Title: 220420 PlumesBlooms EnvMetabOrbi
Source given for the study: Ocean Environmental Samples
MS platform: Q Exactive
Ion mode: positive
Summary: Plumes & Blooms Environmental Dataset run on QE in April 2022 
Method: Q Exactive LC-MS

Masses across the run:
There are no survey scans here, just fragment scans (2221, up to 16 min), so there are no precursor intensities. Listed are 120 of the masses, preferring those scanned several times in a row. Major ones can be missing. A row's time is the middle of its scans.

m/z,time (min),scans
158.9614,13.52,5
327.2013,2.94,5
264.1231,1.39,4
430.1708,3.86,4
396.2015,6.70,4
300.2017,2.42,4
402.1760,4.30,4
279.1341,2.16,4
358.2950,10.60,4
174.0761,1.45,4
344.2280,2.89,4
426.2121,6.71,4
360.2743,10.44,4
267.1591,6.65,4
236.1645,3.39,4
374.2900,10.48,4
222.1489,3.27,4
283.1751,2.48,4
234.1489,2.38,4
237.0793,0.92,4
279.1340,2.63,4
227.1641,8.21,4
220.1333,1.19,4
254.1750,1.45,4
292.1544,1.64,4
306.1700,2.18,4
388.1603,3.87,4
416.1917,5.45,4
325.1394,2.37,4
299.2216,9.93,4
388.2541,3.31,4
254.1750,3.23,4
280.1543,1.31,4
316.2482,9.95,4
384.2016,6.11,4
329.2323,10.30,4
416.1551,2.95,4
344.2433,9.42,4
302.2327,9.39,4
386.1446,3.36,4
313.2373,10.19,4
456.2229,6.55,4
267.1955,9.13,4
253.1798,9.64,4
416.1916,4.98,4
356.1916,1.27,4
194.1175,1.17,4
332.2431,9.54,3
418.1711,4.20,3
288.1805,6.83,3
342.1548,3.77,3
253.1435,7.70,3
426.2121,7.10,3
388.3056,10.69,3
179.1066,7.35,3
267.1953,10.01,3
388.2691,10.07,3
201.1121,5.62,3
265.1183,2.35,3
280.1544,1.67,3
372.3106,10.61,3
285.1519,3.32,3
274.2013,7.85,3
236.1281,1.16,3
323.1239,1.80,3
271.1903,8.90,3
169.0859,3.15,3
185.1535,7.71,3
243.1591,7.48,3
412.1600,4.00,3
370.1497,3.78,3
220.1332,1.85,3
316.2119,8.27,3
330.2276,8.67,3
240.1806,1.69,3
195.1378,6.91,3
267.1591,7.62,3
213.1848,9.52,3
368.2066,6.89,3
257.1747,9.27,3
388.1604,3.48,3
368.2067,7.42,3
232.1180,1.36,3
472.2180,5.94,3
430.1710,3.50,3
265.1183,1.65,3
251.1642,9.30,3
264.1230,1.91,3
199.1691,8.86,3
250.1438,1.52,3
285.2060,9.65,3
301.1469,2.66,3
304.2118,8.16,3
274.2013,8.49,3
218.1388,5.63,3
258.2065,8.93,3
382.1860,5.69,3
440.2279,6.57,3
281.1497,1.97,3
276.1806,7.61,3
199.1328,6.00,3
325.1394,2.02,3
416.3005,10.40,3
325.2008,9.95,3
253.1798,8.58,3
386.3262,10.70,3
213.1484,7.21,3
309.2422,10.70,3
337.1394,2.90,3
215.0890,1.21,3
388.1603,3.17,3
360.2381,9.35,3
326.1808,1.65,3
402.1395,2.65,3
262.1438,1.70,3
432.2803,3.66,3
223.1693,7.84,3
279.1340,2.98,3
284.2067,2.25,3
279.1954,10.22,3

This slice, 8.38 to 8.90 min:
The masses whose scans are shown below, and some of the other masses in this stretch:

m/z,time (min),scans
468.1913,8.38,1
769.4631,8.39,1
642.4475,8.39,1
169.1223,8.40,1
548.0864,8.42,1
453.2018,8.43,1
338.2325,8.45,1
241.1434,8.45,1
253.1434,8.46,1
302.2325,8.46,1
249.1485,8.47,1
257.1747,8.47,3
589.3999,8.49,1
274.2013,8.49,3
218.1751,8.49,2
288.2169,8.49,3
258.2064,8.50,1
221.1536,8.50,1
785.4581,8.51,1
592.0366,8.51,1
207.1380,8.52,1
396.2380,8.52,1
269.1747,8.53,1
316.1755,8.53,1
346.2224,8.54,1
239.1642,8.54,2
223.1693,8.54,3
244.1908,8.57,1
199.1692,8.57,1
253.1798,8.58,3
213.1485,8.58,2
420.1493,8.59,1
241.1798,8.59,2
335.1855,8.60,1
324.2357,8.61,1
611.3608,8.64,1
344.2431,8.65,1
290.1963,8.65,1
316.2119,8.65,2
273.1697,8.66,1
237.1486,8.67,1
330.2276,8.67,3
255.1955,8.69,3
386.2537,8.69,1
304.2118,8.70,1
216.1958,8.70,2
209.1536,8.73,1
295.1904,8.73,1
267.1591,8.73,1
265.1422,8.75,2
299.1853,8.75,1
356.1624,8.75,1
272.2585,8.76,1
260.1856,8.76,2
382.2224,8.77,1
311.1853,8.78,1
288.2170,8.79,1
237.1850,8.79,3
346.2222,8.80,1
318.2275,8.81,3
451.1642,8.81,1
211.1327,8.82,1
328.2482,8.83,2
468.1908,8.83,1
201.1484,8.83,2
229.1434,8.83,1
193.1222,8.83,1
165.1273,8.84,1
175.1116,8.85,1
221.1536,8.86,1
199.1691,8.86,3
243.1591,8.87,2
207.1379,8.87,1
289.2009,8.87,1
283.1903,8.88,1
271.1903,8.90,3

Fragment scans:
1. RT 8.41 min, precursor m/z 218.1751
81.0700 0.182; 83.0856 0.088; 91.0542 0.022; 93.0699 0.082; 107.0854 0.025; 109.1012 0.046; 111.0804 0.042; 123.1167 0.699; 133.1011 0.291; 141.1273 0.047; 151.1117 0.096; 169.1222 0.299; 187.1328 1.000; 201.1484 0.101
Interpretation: Ion formula C11H24NO3+; adduct and structure open. Estimated probability 1.00. Class: Fatty Acyls.
Assigned peaks: 81.0700 C6H9+ | 83.0856 C6H11+ | 93.0699 C7H9+ | 109.1012 C8H13+ | 111.0804 C7H11O+ | 123.1167 C9H15+ | 133.1011 C10H13+ | 141.1273 C9H17O+ (loss of C2H7NO2) | 151.1117 C10H15O+ | 169.1222 C10H17O2+ | 187.1328 C10H19O3+ (loss of CH5N) | 201.1484 C11H21O3+ (loss of NH3)

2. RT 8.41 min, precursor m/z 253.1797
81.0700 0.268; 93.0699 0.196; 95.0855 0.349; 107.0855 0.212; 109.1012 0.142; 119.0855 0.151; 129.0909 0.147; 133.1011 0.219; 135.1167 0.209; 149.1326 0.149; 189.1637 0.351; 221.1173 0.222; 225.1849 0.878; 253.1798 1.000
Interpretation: Ion formula C15H25O3+; adduct and structure open. May be an in-source fragment. Estimated probability 1.00.
Assigned peaks: 81.0700 C6H9+ | 93.0699 C7H9+ | 95.0855 C7H11+ | 107.0855 C8H11+ | 109.1012 C8H13+ | 119.0855 C9H11+ | 129.0909 C7H13O2+ | 133.1011 C10H13+ | 135.1167 C10H15+ | 149.1326 C11H17+ | 189.1637 C14H21+ (loss of CH2O2 + H2O) | 225.1849 C14H25O2+ (loss of CO) | 253.1798 C15H25O3+ (precursor)

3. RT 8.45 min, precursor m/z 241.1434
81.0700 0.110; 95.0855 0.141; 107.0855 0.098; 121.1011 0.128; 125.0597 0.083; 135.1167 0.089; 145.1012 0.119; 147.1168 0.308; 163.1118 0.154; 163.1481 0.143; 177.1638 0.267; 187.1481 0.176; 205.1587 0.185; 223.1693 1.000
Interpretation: Ion formula C13H21O4+; adduct and structure open.

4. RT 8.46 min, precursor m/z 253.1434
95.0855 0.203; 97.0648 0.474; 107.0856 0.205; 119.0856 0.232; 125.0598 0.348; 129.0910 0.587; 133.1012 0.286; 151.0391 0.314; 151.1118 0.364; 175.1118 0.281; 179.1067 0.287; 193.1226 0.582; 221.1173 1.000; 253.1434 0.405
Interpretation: Ion formula C14H21O4+; adduct and structure open. Estimated probability 1.00.
Assigned peaks: 95.0855 C7H11+ | 97.0648 C6H9O+ | 107.0856 C8H11+ | 119.0856 C9H11+ | 125.0598 C7H9O2+ | 129.0910 C7H13O2+ | 133.1012 C10H13+ | 151.0391 C8H7O3+ | 151.1118 C10H15O+ | 175.1118 C12H15O+ (loss of C2H6O3) | 179.1067 C11H15O2+ (loss of C3H6O2) | 193.1226 C12H17O2+ (loss of C2H4O2) | 221.1173 C13H17O3+ (loss of CH4O) | 253.1434 C14H21O4+ (precursor)

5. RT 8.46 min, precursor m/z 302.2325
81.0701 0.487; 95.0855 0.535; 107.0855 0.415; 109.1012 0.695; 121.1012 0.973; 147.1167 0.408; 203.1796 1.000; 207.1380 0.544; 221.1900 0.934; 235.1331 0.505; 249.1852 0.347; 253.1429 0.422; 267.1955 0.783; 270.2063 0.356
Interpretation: Ion formula C16H32NO4+; adduct and structure open. Estimated probability 1.00.
Assigned peaks: 81.0701 C6H9+ | 95.0855 C7H11+ | 107.0855 C8H11+ | 109.1012 C8H13+ | 121.1012 C9H13+ | 147.1167 C11H15+ | 203.1796 C15H23+ | 207.1380 C13H19O2+ | 221.1900 C15H25O+ | 249.1852 C16H25O2+ (loss of 2 H2O + NH3) | 267.1955 C16H27O3+ (loss of H2O + NH3) | 270.2063 C15H28NO3+ (loss of CH4O)

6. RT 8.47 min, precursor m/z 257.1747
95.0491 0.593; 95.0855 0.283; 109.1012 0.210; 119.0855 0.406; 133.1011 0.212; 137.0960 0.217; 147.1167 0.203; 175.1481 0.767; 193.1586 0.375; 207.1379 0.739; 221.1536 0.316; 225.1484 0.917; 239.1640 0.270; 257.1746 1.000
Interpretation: Ion formula C14H25O4+; adduct and structure open. Estimated probability 1.00.
Assigned peaks: 95.0491 C6H7O+ | 95.0855 C7H11+ | 109.1012 C8H13+ | 119.0855 C9H11+ | 133.1011 C10H13+ | 137.0960 C9H13O+ | 147.1167 C11H15+ | 175.1481 C13H19+ | 193.1586 C13H21O+ (loss of CH2O2 + H2O) | 207.1379 C13H19O2+ | 221.1536 C14H21O2+ (loss of 2 H2O) | 225.1484 C13H21O3+ (loss of CH4O) | 239.1640 C14H23O3+ (loss of H2O) | 257.1746 C14H25O4+ (precursor)

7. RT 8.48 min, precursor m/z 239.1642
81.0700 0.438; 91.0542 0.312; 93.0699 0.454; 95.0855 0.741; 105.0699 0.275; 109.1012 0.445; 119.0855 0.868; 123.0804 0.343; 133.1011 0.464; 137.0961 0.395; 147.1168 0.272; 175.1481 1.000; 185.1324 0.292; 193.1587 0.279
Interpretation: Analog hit: Brassylic acid | O=C(O)CCCCCCCCCCCC(=O)O | [M+H-H2O]+ | delta +12.0000 | +C. Ion formula C14H23O3+. The link is tentative.
Assigned peaks: 81.0700 C6H9+ | 91.0542 C7H7+ | 93.0699 C7H9+ | 95.0855 C7H11+ | 105.0699 C8H9+ | 109.1012 C8H13+ | 119.0855 C9H11+ | 123.0804 C8H11O+ | 133.1011 C10H13+ | 137.0961 C9H13O+ | 147.1168 C11H15+ (loss of C3H8O3) | 175.1481 C13H19+ (loss of CH2O2 + H2O) | 185.1324 C14H17+ (loss of 3 H2O) | 193.1587 C13H21O+ (loss of CH2O2)

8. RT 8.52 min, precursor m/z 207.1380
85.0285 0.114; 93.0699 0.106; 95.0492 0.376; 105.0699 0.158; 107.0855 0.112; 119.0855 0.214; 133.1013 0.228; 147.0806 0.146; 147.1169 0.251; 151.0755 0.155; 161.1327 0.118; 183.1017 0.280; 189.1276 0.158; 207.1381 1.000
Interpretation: Ion formula C13H19O2+; adduct and structure open. Estimated probability 1.00.
Assigned peaks: 85.0285 C4H5O2+ | 93.0699 C7H9+ | 95.0492 C6H7O+ | 105.0699 C8H9+ | 107.0855 C8H11+ | 119.0855 C9H11+ (loss of C4H8O2) | 133.1013 C10H13+ (loss of C3H6O2) | 147.0806 C10H11O+ (loss of C3H8O) | 147.1169 C11H15+ (loss of C2H4O2) | 151.0755 C9H11O2+ (loss of C4H8) | 161.1327 C12H17+ (loss of CH2O2) | 189.1276 C13H17O+ (loss of H2O) | 207.1381 C13H19O2+ (precursor)

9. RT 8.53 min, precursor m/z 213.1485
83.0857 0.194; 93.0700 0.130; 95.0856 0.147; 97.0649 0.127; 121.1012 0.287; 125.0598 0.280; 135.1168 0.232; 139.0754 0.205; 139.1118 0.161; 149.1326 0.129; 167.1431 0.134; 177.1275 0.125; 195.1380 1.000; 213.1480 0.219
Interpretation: Likely formula C12H20O3 ([M+H]+, ion C12H21O3+). Estimated probability 0.95.
Assigned peaks: 83.0857 C6H11+ | 93.0700 C7H9+ | 95.0856 C7H11+ | 97.0649 C6H9O+ | 121.1012 C9H13+ (loss of C3H8O3) | 125.0598 C7H9O2+ (loss of C5H12O) | 135.1168 C10H15+ (loss of C2H6O3) | 139.0754 C8H11O2+ (loss of C4H10O) | 139.1118 C9H15O+ (loss of C3H6O2) | 149.1326 C11H17+ (loss of CH2O2 + H2O) | 167.1431 C11H19O+ (loss of CH2O2) | 177.1275 C12H17O+ (loss of 2 H2O) | 195.1380 C12H19O2+ (loss of H2O) | 213.1480 C12H21O3+ (precursor)

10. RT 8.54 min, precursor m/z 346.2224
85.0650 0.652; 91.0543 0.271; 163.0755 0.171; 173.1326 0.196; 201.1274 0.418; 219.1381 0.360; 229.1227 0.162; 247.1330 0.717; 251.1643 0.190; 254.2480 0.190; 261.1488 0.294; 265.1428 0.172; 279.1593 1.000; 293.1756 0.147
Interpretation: Likely formula C17H28O6 ([M+NH4]+, ion C17H32NO6+). Estimated probability 0.93.
Assigned peaks: 85.0650 C5H9O+ | 91.0543 C7H7+ | 163.0755 C10H11O2+ | 173.1326 C13H17+ | 201.1274 C14H17O+ | 219.1381 C14H19O2+ | 229.1227 C15H17O2+ | 247.1330 C15H19O3+ | 251.1643 C15H23O3+ | 261.1488 C16H21O3+ | 265.1428 C15H21O4+ | 279.1593 C16H23O4+ | 293.1756 C17H25O4+ (loss of 2 H2O + NH3)

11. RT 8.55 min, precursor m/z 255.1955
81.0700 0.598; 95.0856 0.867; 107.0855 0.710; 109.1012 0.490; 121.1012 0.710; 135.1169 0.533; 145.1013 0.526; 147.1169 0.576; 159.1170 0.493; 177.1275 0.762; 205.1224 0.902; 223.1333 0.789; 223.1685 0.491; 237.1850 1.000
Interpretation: Ion formula C15H27O3+; adduct and structure open. Estimated probability 0.99.
Assigned peaks: 81.0700 C6H9+ | 95.0856 C7H11+ | 107.0855 C8H11+ | 109.1012 C8H13+ | 121.1012 C9H13+ | 135.1169 C10H15+ | 159.1170 C12H15+ | 177.1275 C12H17O+ | 223.1685 C14H23O2+ (loss of CH4O) | 237.1850 C15H25O2+ (loss of H2O)

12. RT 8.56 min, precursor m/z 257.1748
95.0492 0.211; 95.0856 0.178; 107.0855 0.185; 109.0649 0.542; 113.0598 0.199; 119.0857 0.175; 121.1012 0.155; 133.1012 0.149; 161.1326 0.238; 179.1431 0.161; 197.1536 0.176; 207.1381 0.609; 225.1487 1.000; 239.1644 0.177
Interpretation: Likely formula C14H24O4 ([M+H]+, ion C14H25O4+). Estimated probability 0.97.
Assigned peaks: 95.0492 C6H7O+ | 95.0856 C7H11+ | 107.0855 C8H11+ | 109.0649 C7H9O+ | 113.0598 C6H9O2+ | 119.0857 C9H11+ | 121.1012 C9H13+ | 133.1012 C10H13+ | 161.1326 C12H17+ | 179.1431 C12H19O+ (loss of C2H6O3) | 197.1536 C12H21O2+ (loss of C2H4O2) | 207.1381 C13H19O2+ | 225.1487 C13H21O3+ (loss of CH4O) | 239.1644 C14H23O3+ (loss of H2O)

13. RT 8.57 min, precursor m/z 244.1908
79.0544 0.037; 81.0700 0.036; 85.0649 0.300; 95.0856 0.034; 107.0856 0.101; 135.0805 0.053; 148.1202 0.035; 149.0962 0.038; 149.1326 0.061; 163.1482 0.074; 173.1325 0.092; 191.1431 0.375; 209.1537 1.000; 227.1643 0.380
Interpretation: Likely formula C13H22O3 ([M+NH4]+, ion C13H26NO3+). Estimated probability 0.98.
Assigned peaks: 85.0649 C5H9O+ | 107.0856 C8H11+ | 149.1326 C11H17+ | 163.1482 C12H19+ | 173.1325 C13H17+ | 191.1431 C13H19O+ (loss of 2 H2O + NH3) | 209.1537 C13H21O2+ (loss of H2O + NH3) | 227.1643 C13H23O3+ (loss of NH3)

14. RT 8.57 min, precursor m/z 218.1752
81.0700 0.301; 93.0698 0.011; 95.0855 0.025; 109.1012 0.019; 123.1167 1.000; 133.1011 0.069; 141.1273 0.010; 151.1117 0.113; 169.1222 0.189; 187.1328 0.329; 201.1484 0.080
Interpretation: Ion formula C11H24NO3+; adduct and structure open. Estimated probability 1.00. Class: Fatty Acyls.
Assigned peaks: 81.0700 C6H9+ | 123.1167 C9H15+ | 133.1011 C10H13+ | 151.1117 C10H15O+ | 169.1222 C10H17O2+ | 187.1328 C10H19O3+ (loss of CH5N) | 201.1484 C11H21O3+ (loss of NH3)

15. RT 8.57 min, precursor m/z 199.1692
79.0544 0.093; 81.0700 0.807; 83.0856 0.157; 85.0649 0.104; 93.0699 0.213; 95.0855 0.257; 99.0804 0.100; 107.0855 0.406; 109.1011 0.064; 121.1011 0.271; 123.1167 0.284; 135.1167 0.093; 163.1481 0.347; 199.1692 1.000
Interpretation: Ion formula C12H23O2+; adduct and structure open. Estimated probability 1.00.
Assigned peaks: 79.0544 C6H7+ | 81.0700 C6H9+ | 83.0856 C6H11+ | 85.0649 C5H9O+ | 93.0699 C7H9+ | 95.0855 C7H11+ | 99.0804 C6H11O+ | 107.0855 C8H11+ | 109.1011 C8H13+ (loss of C4H10O2) | 121.1011 C9H13+ | 123.1167 C9H15+ (loss of C3H8O2) | 135.1167 C10H15+ | 163.1481 C12H19+ (loss of 2 H2O) | 199.1692 C12H23O2+ (precursor)

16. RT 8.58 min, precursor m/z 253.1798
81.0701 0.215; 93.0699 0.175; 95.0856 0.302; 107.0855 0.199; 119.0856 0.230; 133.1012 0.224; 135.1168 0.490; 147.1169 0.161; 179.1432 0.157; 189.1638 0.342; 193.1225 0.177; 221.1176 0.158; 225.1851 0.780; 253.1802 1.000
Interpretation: Ion formula C15H25O3+; adduct and structure open. Estimated probability 1.00.
Assigned peaks: 81.0701 C6H9+ | 93.0699 C7H9+ | 95.0856 C7H11+ | 107.0855 C8H11+ | 119.0856 C9H11+ | 133.1012 C10H13+ | 135.1168 C10H15+ | 147.1169 C11H15+ | 179.1432 C12H19O+ (loss of C3H6O2) | 189.1638 C14H21+ (loss of CH2O2 + H2O) | 193.1225 C12H17O2+ (loss of C3H8O) | 225.1851 C14H25O2+ (loss of CO) | 253.1802 C15H25O3+ (precursor)

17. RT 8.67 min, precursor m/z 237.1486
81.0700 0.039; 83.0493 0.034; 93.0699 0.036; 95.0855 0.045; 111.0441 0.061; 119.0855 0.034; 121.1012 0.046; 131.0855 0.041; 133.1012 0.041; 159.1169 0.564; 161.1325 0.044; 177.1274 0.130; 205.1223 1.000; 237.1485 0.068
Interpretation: Ion formula C14H21O3+; adduct and structure open. Estimated probability 1.00.
Assigned peaks: 95.0855 C7H11+ | 111.0441 C6H7O2+ | 121.1012 C9H13+ | 131.0855 C10H11+ | 133.1012 C10H13+ | 159.1169 C12H15+ (loss of C2H6O3) | 161.1325 C12H17+ (loss of C2H4O3) | 177.1274 C12H17O+ (loss of C2H4O2) | 205.1223 C13H17O2+ (loss of CH4O) | 237.1485 C14H21O3+ (precursor)

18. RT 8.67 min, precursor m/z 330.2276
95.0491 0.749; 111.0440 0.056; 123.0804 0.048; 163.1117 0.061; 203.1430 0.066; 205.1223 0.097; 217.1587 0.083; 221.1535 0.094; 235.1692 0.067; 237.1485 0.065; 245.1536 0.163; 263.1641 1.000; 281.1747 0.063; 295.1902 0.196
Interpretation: Ion formula C17H32NO5+; adduct and structure open. Estimated probability 1.00.
Assigned peaks: 95.0491 C6H7O+ | 111.0440 C6H7O2+ | 123.0804 C8H11O+ | 163.1117 C11H15O+ | 203.1430 C14H19O+ | 217.1587 C15H21O+ | 221.1535 C14H21O2+ | 235.1692 C15H23O2+ | 237.1485 C14H21O3+ | 245.1536 C16H21O2+ | 263.1641 C16H23O3+ | 281.1747 C16H25O4+ | 295.1902 C17H27O4+ (loss of H2O + NH3)

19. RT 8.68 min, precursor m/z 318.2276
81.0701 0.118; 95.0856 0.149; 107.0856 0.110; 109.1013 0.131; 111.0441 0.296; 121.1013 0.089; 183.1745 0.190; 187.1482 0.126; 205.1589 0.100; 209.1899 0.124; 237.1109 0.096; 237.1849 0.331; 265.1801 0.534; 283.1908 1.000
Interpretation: Likely formula C16H28O5 ([M+NH4]+, ion C16H32NO5+). Estimated probability 0.97.
Ranked candidates for C16H28O5 [M+NH4]+: O=C(O)CCCCCCCCCCCC(=O)CCC(=O)O (in silico) 7% | 3-oxohexadecanedioic acid, O=C(O)CCCCCCCCCCCCC(=O)CC(=O)O 6% | 5-oxohexadecanedioic acid, O=C(O)CCCCCCCCCCC(=O)CCCC(=O)O 5% | something else 82%
Assigned peaks: 81.0701 C6H9+ | 95.0856 C7H11+ | 107.0856 C8H11+ | 109.1013 C8H13+ | 111.0441 C6H7O2+ | 121.1013 C9H13+ | 183.1745 C12H23O+ | 187.1482 C14H19+ | 205.1589 C14H21O+ | 209.1899 C14H25O+ | 237.1849 C15H25O2+ | 265.1801 C16H25O3+ (loss of 2 H2O + NH3) | 283.1908 C16H27O4+ (loss of H2O + NH3)

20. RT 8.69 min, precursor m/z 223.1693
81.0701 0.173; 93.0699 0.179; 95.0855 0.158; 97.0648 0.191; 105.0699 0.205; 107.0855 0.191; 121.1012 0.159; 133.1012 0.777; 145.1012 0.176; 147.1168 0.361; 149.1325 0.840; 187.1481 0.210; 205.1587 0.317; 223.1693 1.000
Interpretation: Ion formula C14H23O2+; adduct and structure open. Estimated probability 1.00.
Assigned peaks: 81.0701 C6H9+ | 93.0699 C7H9+ | 95.0855 C7H11+ | 97.0648 C6H9O+ | 105.0699 C8H9+ | 107.0855 C8H11+ | 121.1012 C9H13+ | 133.1012 C10H13+ (loss of C4H10O2) | 145.1012 C11H13+ | 147.1168 C11H15+ (loss of C3H8O2) | 149.1325 C11H17+ (loss of C3H6O2) | 187.1481 C14H19+ (loss of 2 H2O) | 205.1587 C14H21O+ (loss of H2O) | 223.1693 C14H23O2+ (precursor)

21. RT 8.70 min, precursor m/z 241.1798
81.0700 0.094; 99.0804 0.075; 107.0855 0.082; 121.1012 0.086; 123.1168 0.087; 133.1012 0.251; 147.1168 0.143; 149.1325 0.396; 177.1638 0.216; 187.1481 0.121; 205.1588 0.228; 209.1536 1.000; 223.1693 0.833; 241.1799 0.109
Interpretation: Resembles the [M+H]+ spectrum of FA 18:2;O (m/z 297.2424); the precursor differs by -C4H8. That gives C14H24O3 ([M+H]+). The link is tentative.
Assigned peaks: 81.0700 C6H9+ | 99.0804 C6H11O+ | 107.0855 C8H11+ | 121.1012 C9H13+ | 123.1168 C9H15+ | 147.1168 C11H15+ | 149.1325 C11H17+ (loss of C3H8O3) | 177.1638 C13H21+ (loss of CH2O2 + H2O) | 187.1481 C14H19+ (loss of 3 H2O) | 205.1588 C14H21O+ (loss of 2 H2O) | 209.1536 C13H21O2+ (loss of CH4O) | 223.1693 C14H23O2+ (loss of H2O) | 241.1799 C14H25O3+ (precursor)

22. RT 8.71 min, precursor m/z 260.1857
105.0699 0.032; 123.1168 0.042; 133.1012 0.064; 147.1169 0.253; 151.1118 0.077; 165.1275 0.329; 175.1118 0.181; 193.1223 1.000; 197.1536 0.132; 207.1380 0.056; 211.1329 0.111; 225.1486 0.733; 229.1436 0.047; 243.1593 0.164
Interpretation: Ion formula C13H26NO4+; adduct and structure open. Estimated probability 1.00.
Assigned peaks: 123.1168 C9H15+ | 133.1012 C10H13+ | 147.1169 C11H15+ | 151.1118 C10H15O+ | 165.1275 C11H17O+ | 175.1118 C12H15O+ | 193.1223 C12H17O2+ | 197.1536 C12H21O2+ (loss of CH5NO2) | 207.1380 C13H19O2+ (loss of 2 H2O + NH3) | 211.1329 C12H19O3+ | 225.1486 C13H21O3+ (loss of H2O + NH3) | 229.1436 C12H21O4+ (loss of CH5N) | 243.1593 C13H23O4+ (loss of NH3)

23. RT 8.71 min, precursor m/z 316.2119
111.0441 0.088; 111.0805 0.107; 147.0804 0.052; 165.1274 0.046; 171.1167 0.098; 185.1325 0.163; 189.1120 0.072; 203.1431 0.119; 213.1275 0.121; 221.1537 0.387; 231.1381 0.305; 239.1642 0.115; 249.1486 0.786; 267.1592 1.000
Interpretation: Ion formula C16H30NO5+; adduct and structure open. Estimated probability 1.00.
Assigned peaks: 111.0441 C6H7O2+ | 111.0805 C7H11O+ | 147.0804 C10H11O+ | 165.1274 C11H17O+ | 171.1167 C13H15+ | 185.1325 C14H17+ | 189.1120 C9H17O4+ | 203.1431 C14H19O+ | 213.1275 C15H17O+ | 221.1537 C14H21O2+ | 231.1381 C15H19O2+ | 239.1642 C14H23O3+ (loss of C2H7NO2) | 249.1486 C15H21O3+ | 267.1592 C15H23O4+

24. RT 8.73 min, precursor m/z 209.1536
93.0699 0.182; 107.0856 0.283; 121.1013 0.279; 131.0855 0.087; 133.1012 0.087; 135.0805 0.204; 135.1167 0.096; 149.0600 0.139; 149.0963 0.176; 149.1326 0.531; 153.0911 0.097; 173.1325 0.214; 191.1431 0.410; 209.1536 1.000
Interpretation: Ion formula C13H21O2+; adduct and structure open. Estimated probability 1.00.
Assigned peaks: 93.0699 C7H9+ | 107.0856 C8H11+ | 121.1013 C9H13+ (loss of C4H8O2) | 131.0855 C10H11+ | 133.1012 C10H13+ (loss of C3H8O2) | 135.0805 C9H11O+ (loss of C4H10O) | 135.1167 C10H15+ (loss of C3H6O2) | 149.0963 C10H13O+ (loss of C3H8O) | 149.1326 C11H17+ (loss of C2H4O2) | 153.0911 C9H13O2+ (loss of C4H8) | 173.1325 C13H17+ (loss of 2 H2O) | 191.1431 C13H19O+ (loss of H2O) | 209.1536 C13H21O2+ (precursor)

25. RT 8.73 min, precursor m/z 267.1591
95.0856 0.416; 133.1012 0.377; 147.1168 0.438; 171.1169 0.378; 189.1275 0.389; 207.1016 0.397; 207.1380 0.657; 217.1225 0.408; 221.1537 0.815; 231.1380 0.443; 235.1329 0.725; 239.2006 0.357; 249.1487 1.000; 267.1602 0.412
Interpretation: Ion formula C15H23O4+; adduct and structure open. Estimated probability 1.00.
Assigned peaks: 95.0856 C7H11+ | 133.1012 C10H13+ | 147.1168 C11H15+ | 171.1169 C13H15+ | 189.1275 C13H17O+ (loss of C2H6O3) | 207.1016 C12H15O3+ (loss of C3H8O) | 207.1380 C13H19O2+ (loss of C2H4O2) | 217.1225 C14H17O2+ | 221.1537 C14H21O2+ (loss of CH2O2) | 231.1380 C15H19O2+ (loss of 2 H2O) | 235.1329 C14H19O3+ (loss of CH4O) | 249.1487 C15H21O3+ (loss of H2O) | 267.1602 C15H23O4+ (precursor)

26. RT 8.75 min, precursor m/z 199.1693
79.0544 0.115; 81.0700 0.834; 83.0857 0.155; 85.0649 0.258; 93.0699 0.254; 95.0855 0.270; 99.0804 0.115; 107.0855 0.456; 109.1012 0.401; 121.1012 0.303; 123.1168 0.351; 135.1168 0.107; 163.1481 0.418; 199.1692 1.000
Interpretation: Ion formula C12H23O2+; adduct and structure open. Estimated probability 1.00.
Assigned peaks: 79.0544 C6H7+ | 81.0700 C6H9+ | 83.0857 C6H11+ | 85.0649 C5H9O+ | 93.0699 C7H9+ | 95.0855 C7H11+ | 99.0804 C6H11O+ | 107.0855 C8H11+ | 109.1012 C8H13+ (loss of C4H10O2) | 121.1012 C9H13+ | 123.1168 C9H15+ (loss of C3H8O2) | 135.1168 C10H15+ | 163.1481 C12H19+ (loss of 2 H2O) | 199.1692 C12H23O2+ (precursor)

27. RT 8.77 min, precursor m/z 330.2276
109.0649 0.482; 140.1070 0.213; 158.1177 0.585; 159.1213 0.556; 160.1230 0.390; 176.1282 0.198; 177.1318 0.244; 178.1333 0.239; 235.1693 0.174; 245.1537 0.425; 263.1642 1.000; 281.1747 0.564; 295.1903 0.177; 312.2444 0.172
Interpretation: Ion formula C17H32NO5+; adduct and structure open. Estimated probability 0.96.
Assigned peaks: 109.0649 C7H9O+ | 158.1177 C8H16NO2+ | 176.1282 C8H18NO3+ | 235.1693 C15H23O2+ | 245.1537 C16H21O2+ | 263.1642 C16H23O3+ | 281.1747 C16H25O4+ | 295.1903 C17H27O4+ (loss of H2O + NH3)

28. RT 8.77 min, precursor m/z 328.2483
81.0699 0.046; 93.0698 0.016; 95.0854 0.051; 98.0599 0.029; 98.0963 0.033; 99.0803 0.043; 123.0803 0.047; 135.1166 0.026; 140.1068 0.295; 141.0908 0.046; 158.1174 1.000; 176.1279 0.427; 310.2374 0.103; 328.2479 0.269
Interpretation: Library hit: CC(C)CC1NC(=O)CCCCCCCC(C)OC(=O)CC1O; C18H33NO4; [M+H]+.
Assigned peaks: 123.0803 C8H11O+ | 135.1166 C10H15+ | 140.1068 C8H14NO+ | 158.1174 C8H16NO2+ | 176.1279 C8H18NO3+ | 310.2374 C18H32NO3+ (loss of H2O) | 328.2479 C18H34NO4+ (precursor)

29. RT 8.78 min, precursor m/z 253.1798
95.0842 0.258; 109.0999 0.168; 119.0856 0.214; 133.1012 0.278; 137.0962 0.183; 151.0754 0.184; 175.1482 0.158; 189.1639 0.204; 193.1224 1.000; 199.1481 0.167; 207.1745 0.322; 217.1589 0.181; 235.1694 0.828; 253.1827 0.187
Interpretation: Level 3: related to the [M+H]+ ion of parthenolide, C=C1C(=O)OC2C1CCC(C)=CCCC1(C)OC21, with +H4 (+4.0313 Da). Likely C15H24O3, observed as [M+H]+. Treat the relationship as a lead only.
Assigned peaks: 119.0856 C9H11+ | 133.1012 C10H13+ | 137.0962 C9H13O+ | 151.0754 C9H11O2+ | 175.1482 C13H19+ (loss of C2H6O3) | 189.1639 C14H21+ (loss of CH2O2 + H2O) | 193.1224 C12H17O2+ (loss of C3H8O) | 199.1481 C15H19+ (loss of 3 H2O) | 207.1745 C14H23O+ (loss of CH2O2) | 217.1589 C15H21O+ (loss of 2 H2O) | 235.1694 C15H23O2+ (loss of H2O) | 253.1827 C15H25O3+ (precursor)

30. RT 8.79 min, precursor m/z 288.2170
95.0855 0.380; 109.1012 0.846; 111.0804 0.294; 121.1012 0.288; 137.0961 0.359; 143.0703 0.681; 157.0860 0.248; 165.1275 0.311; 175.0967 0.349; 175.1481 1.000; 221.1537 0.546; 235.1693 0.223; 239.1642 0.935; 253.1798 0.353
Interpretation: Ion formula C15H30NO4+; adduct and structure open. Estimated probability 1.00.
Assigned peaks: 95.0855 C7H11+ | 109.1012 C8H13+ | 111.0804 C7H11O+ | 121.1012 C9H13+ | 137.0961 C9H13O+ | 143.0703 C7H11O3+ | 157.0860 C8H13O3+ | 175.0967 C8H15O4+ | 175.1481 C13H19+ | 221.1537 C14H21O2+ | 235.1693 C15H23O2+ (loss of 2 H2O + NH3) | 239.1642 C14H23O3+ | 253.1798 C15H25O3+ (loss of H2O + NH3)

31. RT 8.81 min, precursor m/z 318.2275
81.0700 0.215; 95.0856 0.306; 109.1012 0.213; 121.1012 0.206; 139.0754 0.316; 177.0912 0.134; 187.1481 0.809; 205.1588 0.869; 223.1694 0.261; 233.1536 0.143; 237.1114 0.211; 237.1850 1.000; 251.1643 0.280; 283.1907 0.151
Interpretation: Likely formula C16H28O5 ([M+NH4]+, ion C16H32NO5+). Estimated probability 0.97.
Assigned peaks: 81.0700 C6H9+ | 95.0856 C7H11+ | 109.1012 C8H13+ | 121.1012 C9H13+ | 139.0754 C8H11O2+ | 187.1481 C14H19+ | 205.1588 C14H21O+ | 223.1694 C14H23O2+ | 233.1536 C15H21O2+ | 237.1850 C15H25O2+ | 251.1643 C15H23O3+ | 283.1907 C16H27O4+ (loss of H2O + NH3)

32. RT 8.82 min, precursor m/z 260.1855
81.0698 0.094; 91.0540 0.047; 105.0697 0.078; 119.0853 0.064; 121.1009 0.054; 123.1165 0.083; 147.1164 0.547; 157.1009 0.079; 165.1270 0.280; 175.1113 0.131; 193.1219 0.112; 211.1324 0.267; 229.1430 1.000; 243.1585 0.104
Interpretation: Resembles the [M+H]+ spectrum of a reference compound (NC(CCCCCC(=O)O)CCCCC(=O)O, m/z 246.1700); the precursor differs by +CH2. Formula C13H25NO4, [M+H]+. The formula is firmer than the structure.
Assigned peaks: 81.0698 C6H9+ | 91.0540 C7H7+ | 105.0697 C8H9+ | 119.0853 C9H11+ | 121.1009 C9H13+ | 123.1165 C9H15+ | 147.1164 C11H15+ | 157.1009 C12H13+ | 165.1270 C11H17O+ | 175.1113 C12H15O+ | 193.1219 C12H17O2+ | 211.1324 C12H19O3+ | 229.1430 C12H21O4+ (loss of CH5N) | 243.1585 C13H23O4+ (loss of NH3)

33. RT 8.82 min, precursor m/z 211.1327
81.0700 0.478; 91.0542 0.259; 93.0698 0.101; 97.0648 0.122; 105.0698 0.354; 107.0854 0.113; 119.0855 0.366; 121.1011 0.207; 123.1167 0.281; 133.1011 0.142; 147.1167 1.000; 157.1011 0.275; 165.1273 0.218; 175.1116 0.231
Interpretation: Ion formula C12H19O3+; adduct and structure open. Estimated probability 1.00.
Assigned peaks: 81.0700 C6H9+ | 91.0542 C7H7+ | 93.0698 C7H9+ | 97.0648 C6H9O+ | 105.0698 C8H9+ | 107.0854 C8H11+ | 119.0855 C9H11+ (loss of C3H8O3) | 121.1011 C9H13+ (loss of C3H6O3) | 123.1167 C9H15+ (loss of C3H4O3) | 133.1011 C10H13+ (loss of C2H6O3) | 147.1167 C11H15+ (loss of CH2O2 + H2O) | 157.1011 C12H13+ (loss of 3 H2O) | 165.1273 C11H17O+ (loss of CH2O2) | 175.1116 C12H15O+ (loss of 2 H2O)

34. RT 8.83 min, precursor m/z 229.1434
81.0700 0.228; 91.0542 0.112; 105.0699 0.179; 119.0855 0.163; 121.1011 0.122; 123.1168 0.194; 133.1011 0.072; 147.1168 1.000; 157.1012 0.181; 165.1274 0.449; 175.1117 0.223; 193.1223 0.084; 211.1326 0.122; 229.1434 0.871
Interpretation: Tentative: FA 12:2;O2 (C12H20O4, [M+H]+).
Assigned peaks: 81.0700 C6H9+ | 91.0542 C7H7+ | 105.0699 C8H9+ | 119.0855 C9H11+ | 121.1011 C9H13+ | 123.1168 C9H15+ | 133.1011 C10H13+ | 147.1168 C11H15+ | 157.1012 C12H13+ | 165.1274 C11H17O+ (loss of CH2O2 + H2O) | 175.1117 C12H15O+ (loss of 3 H2O) | 193.1223 C12H17O2+ (loss of 2 H2O) | 229.1434 C12H21O4+ (precursor)

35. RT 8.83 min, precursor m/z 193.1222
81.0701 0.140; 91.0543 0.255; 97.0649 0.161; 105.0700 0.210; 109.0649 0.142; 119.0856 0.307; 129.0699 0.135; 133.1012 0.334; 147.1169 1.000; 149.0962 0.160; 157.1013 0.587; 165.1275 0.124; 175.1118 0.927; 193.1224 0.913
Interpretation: Comes out with scan 34, and the two masses fit one molecule, C12H20O4, as [M+H]+ there and [M+H-2H2O]+ here. The ion is then C12H17O2+.
Assigned peaks: 81.0701 C6H9+ | 91.0543 C7H7+ | 97.0649 C6H9O+ (loss of C6H8O) | 105.0700 C8H9+ (loss of C4H8O2) | 109.0649 C7H9O+ (loss of C5H8O) | 119.0856 C9H11+ (loss of C3H6O2) | 129.0699 C10H9+ | 133.1012 C10H13+ (loss of C2H4O2) | 147.1169 C11H15+ (loss of CH2O2) | 149.0962 C10H13O+ (loss of C2H4O) | 157.1013 C12H13+ (loss of 2 H2O) | 165.1275 C11H17O+ (loss of CO) | 175.1118 C12H15O+ (loss of H2O) | 193.1224 C12H17O2+ (precursor)

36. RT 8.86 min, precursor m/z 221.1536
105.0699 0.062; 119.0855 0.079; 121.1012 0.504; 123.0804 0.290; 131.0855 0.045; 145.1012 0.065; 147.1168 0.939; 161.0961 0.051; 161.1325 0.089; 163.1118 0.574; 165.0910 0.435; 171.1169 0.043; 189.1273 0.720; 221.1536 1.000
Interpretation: Ion formula C14H21O2+; adduct and structure open. May be an in-source fragment. Estimated probability 1.00.
Assigned peaks: 105.0699 C8H9+ | 119.0855 C9H11+ | 121.1012 C9H13+ | 123.0804 C8H11O+ (loss of C6H10O) | 131.0855 C10H11+ (loss of C4H10O2) | 145.1012 C11H13+ (loss of C3H8O2) | 147.1168 C11H15+ (loss of C3H6O2) | 161.0961 C11H13O+ (loss of C3H8O) | 161.1325 C12H17+ (loss of C2H4O2) | 163.1118 C11H15O+ (loss of C3H6O) | 165.0910 C10H13O2+ (loss of C4H8) | 171.1169 C13H15+ | 189.1273 C13H17O+ (loss of CH4O) | 221.1536 C14H21O2+ (precursor)

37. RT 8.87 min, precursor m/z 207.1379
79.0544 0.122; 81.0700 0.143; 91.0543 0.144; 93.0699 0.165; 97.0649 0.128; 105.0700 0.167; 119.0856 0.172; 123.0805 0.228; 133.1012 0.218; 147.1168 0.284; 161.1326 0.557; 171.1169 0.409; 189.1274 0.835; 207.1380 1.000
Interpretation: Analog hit: Valerenic acid | CC(=CC1CCC(C)C2CCC(C)=C12)C(=O)O | [M+H]+ | delta -28.0313 | -C2H4. So [M+H]+ of C13H18O2. The formula is firmer than the structure.
Assigned peaks: 79.0544 C6H7+ | 81.0700 C6H9+ | 91.0543 C7H7+ | 93.0699 C7H9+ | 97.0649 C6H9O+ | 105.0700 C8H9+ | 119.0856 C9H11+ (loss of C4H8O2) | 123.0805 C8H11O+ (loss of C5H8O) | 133.1012 C10H13+ (loss of C3H6O2) | 147.1168 C11H15+ (loss of C2H4O2) | 161.1326 C12H17+ (loss of CH2O2) | 171.1169 C13H15+ (loss of 2 H2O) | 189.1274 C13H17O+ (loss of H2O) | 207.1380 C13H19O2+ (precursor)

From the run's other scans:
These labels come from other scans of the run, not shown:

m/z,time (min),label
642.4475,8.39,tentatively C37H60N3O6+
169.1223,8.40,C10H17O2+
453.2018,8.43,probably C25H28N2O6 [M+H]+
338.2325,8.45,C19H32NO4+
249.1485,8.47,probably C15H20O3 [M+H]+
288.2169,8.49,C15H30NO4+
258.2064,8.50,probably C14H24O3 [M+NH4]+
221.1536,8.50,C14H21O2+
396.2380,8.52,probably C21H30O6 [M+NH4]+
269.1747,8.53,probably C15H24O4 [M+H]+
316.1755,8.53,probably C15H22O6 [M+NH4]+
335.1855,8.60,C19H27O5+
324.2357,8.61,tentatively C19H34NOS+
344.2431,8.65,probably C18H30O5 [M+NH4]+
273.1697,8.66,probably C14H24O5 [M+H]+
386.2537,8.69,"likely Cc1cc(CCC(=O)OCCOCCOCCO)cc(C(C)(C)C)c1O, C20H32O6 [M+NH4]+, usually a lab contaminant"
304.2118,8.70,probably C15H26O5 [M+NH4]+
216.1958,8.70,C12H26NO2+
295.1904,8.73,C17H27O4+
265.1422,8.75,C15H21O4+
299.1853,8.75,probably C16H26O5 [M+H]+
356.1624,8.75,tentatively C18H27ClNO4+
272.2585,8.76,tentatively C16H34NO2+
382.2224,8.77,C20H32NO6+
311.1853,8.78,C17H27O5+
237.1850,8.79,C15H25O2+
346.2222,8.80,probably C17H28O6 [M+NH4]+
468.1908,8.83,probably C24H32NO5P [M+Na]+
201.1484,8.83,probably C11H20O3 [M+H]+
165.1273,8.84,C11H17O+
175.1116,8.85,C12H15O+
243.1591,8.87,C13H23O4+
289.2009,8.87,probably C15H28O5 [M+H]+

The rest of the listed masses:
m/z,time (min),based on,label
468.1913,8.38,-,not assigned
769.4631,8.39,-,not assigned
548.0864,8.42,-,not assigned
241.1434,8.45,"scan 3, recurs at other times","probably C13H21O4+ (perhaps background, or a peak's tail)"
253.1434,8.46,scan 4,C14H21O4+
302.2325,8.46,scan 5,C16H32NO4+
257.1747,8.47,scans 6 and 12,probably C14H24O4 [M+H]+
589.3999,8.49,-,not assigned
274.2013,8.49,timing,probably [M+NH4]+ of the molecule that gives 257.1747 (C14H24O4)
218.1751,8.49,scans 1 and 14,C11H24NO3+
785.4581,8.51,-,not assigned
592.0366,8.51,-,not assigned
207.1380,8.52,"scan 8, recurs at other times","C13H19O2+ (perhaps background, or a peak's tail)"
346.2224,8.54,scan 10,probably C17H28O6 [M+NH4]+
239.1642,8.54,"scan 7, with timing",probably [M+H-H2O]+ of the molecule that gives 257.1747 (C14H24O4)
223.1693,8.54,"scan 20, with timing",probably [M+H-H2O]+ of the molecule that gives 241.1798 (C14H24O3)
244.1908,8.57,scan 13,probably C13H22O3 [M+NH4]+
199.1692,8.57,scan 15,C12H23O2+
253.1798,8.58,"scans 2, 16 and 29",probably C15H24O3 [M+H]+
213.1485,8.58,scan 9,probably C12H20O3 [M+H]+
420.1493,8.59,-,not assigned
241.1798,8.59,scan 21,probably C14H24O3 [M+H]+
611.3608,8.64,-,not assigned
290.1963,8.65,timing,probably [M+NH4]+ of the molecule that gives 273.1697 (C14H24O5)
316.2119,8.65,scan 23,C16H30NO5+
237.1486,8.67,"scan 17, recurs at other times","C14H21O3+ (perhaps background, or a peak's tail)"
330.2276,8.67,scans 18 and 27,C17H32NO5+
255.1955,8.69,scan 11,C15H27O3+
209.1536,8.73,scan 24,C13H21O2+
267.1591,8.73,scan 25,C15H23O4+
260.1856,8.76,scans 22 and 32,probably C13H25NO4 [M+H]+
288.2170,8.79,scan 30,C15H30NO4+
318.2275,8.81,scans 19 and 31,probably C16H28O5 [M+NH4]+
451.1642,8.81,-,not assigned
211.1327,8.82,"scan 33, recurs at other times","C12H19O3+ (perhaps background, or a peak's tail)"
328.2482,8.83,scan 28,"putatively CC(C)CC1NC(=O)CCCCCCCC(C)OC(=O)CC1O, C18H33NO4 [M+H]+"
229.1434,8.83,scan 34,"tentatively FA 12:2;O2 or an isomer, C12H20O4 [M+H]+"
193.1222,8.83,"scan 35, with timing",probably [M+H-2H2O]+ of the molecule that gives 229.1434 (tentatively FA 12:2;O2 or an isomer)
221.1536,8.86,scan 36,C14H21O2+
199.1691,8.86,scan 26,C12H23O2+
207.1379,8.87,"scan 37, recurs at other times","probably C13H18O2 [M+H]+ (perhaps background, or a peak's tail)"
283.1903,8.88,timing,probably [M+H-H2O]+ of the molecule that gives 318.2275 (C16H28O5)
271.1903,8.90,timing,probably [M+H-H2O]+ of the molecule that gives 289.2009 (C15H28O5)

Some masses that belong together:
- At 8.47 min, 3 masses probably come from one molecule, C14H24O4: 257.1747 [M+H]+, 274.2013 [M+NH4]+ and 239.1642 [M+H-H2O]+.
- At 8.59 min, 2 masses probably come from one molecule, C14H24O3: 241.1798 [M+H]+ and 223.1693 [M+H-H2O]+.
- At 8.66 min, 2 masses probably come from one molecule, C14H24O5: 273.1697 [M+H]+ and 290.1963 [M+NH4]+.
- At 8.81 min, 2 masses probably come from one molecule, C16H28O5: 318.2275 [M+NH4]+ and 283.1903 [M+H-H2O]+.
- At 8.83 min, 2 masses probably come from one molecule, tentatively FA 12:2;O2 or an isomer (C12H20O4): 229.1434 [M+H]+ and 193.1222 [M+H-2H2O]+.
- At 8.87 min, 2 masses probably come from one molecule, C15H28O5: 289.2009 [M+H]+ and 271.1903 [M+H-H2O]+.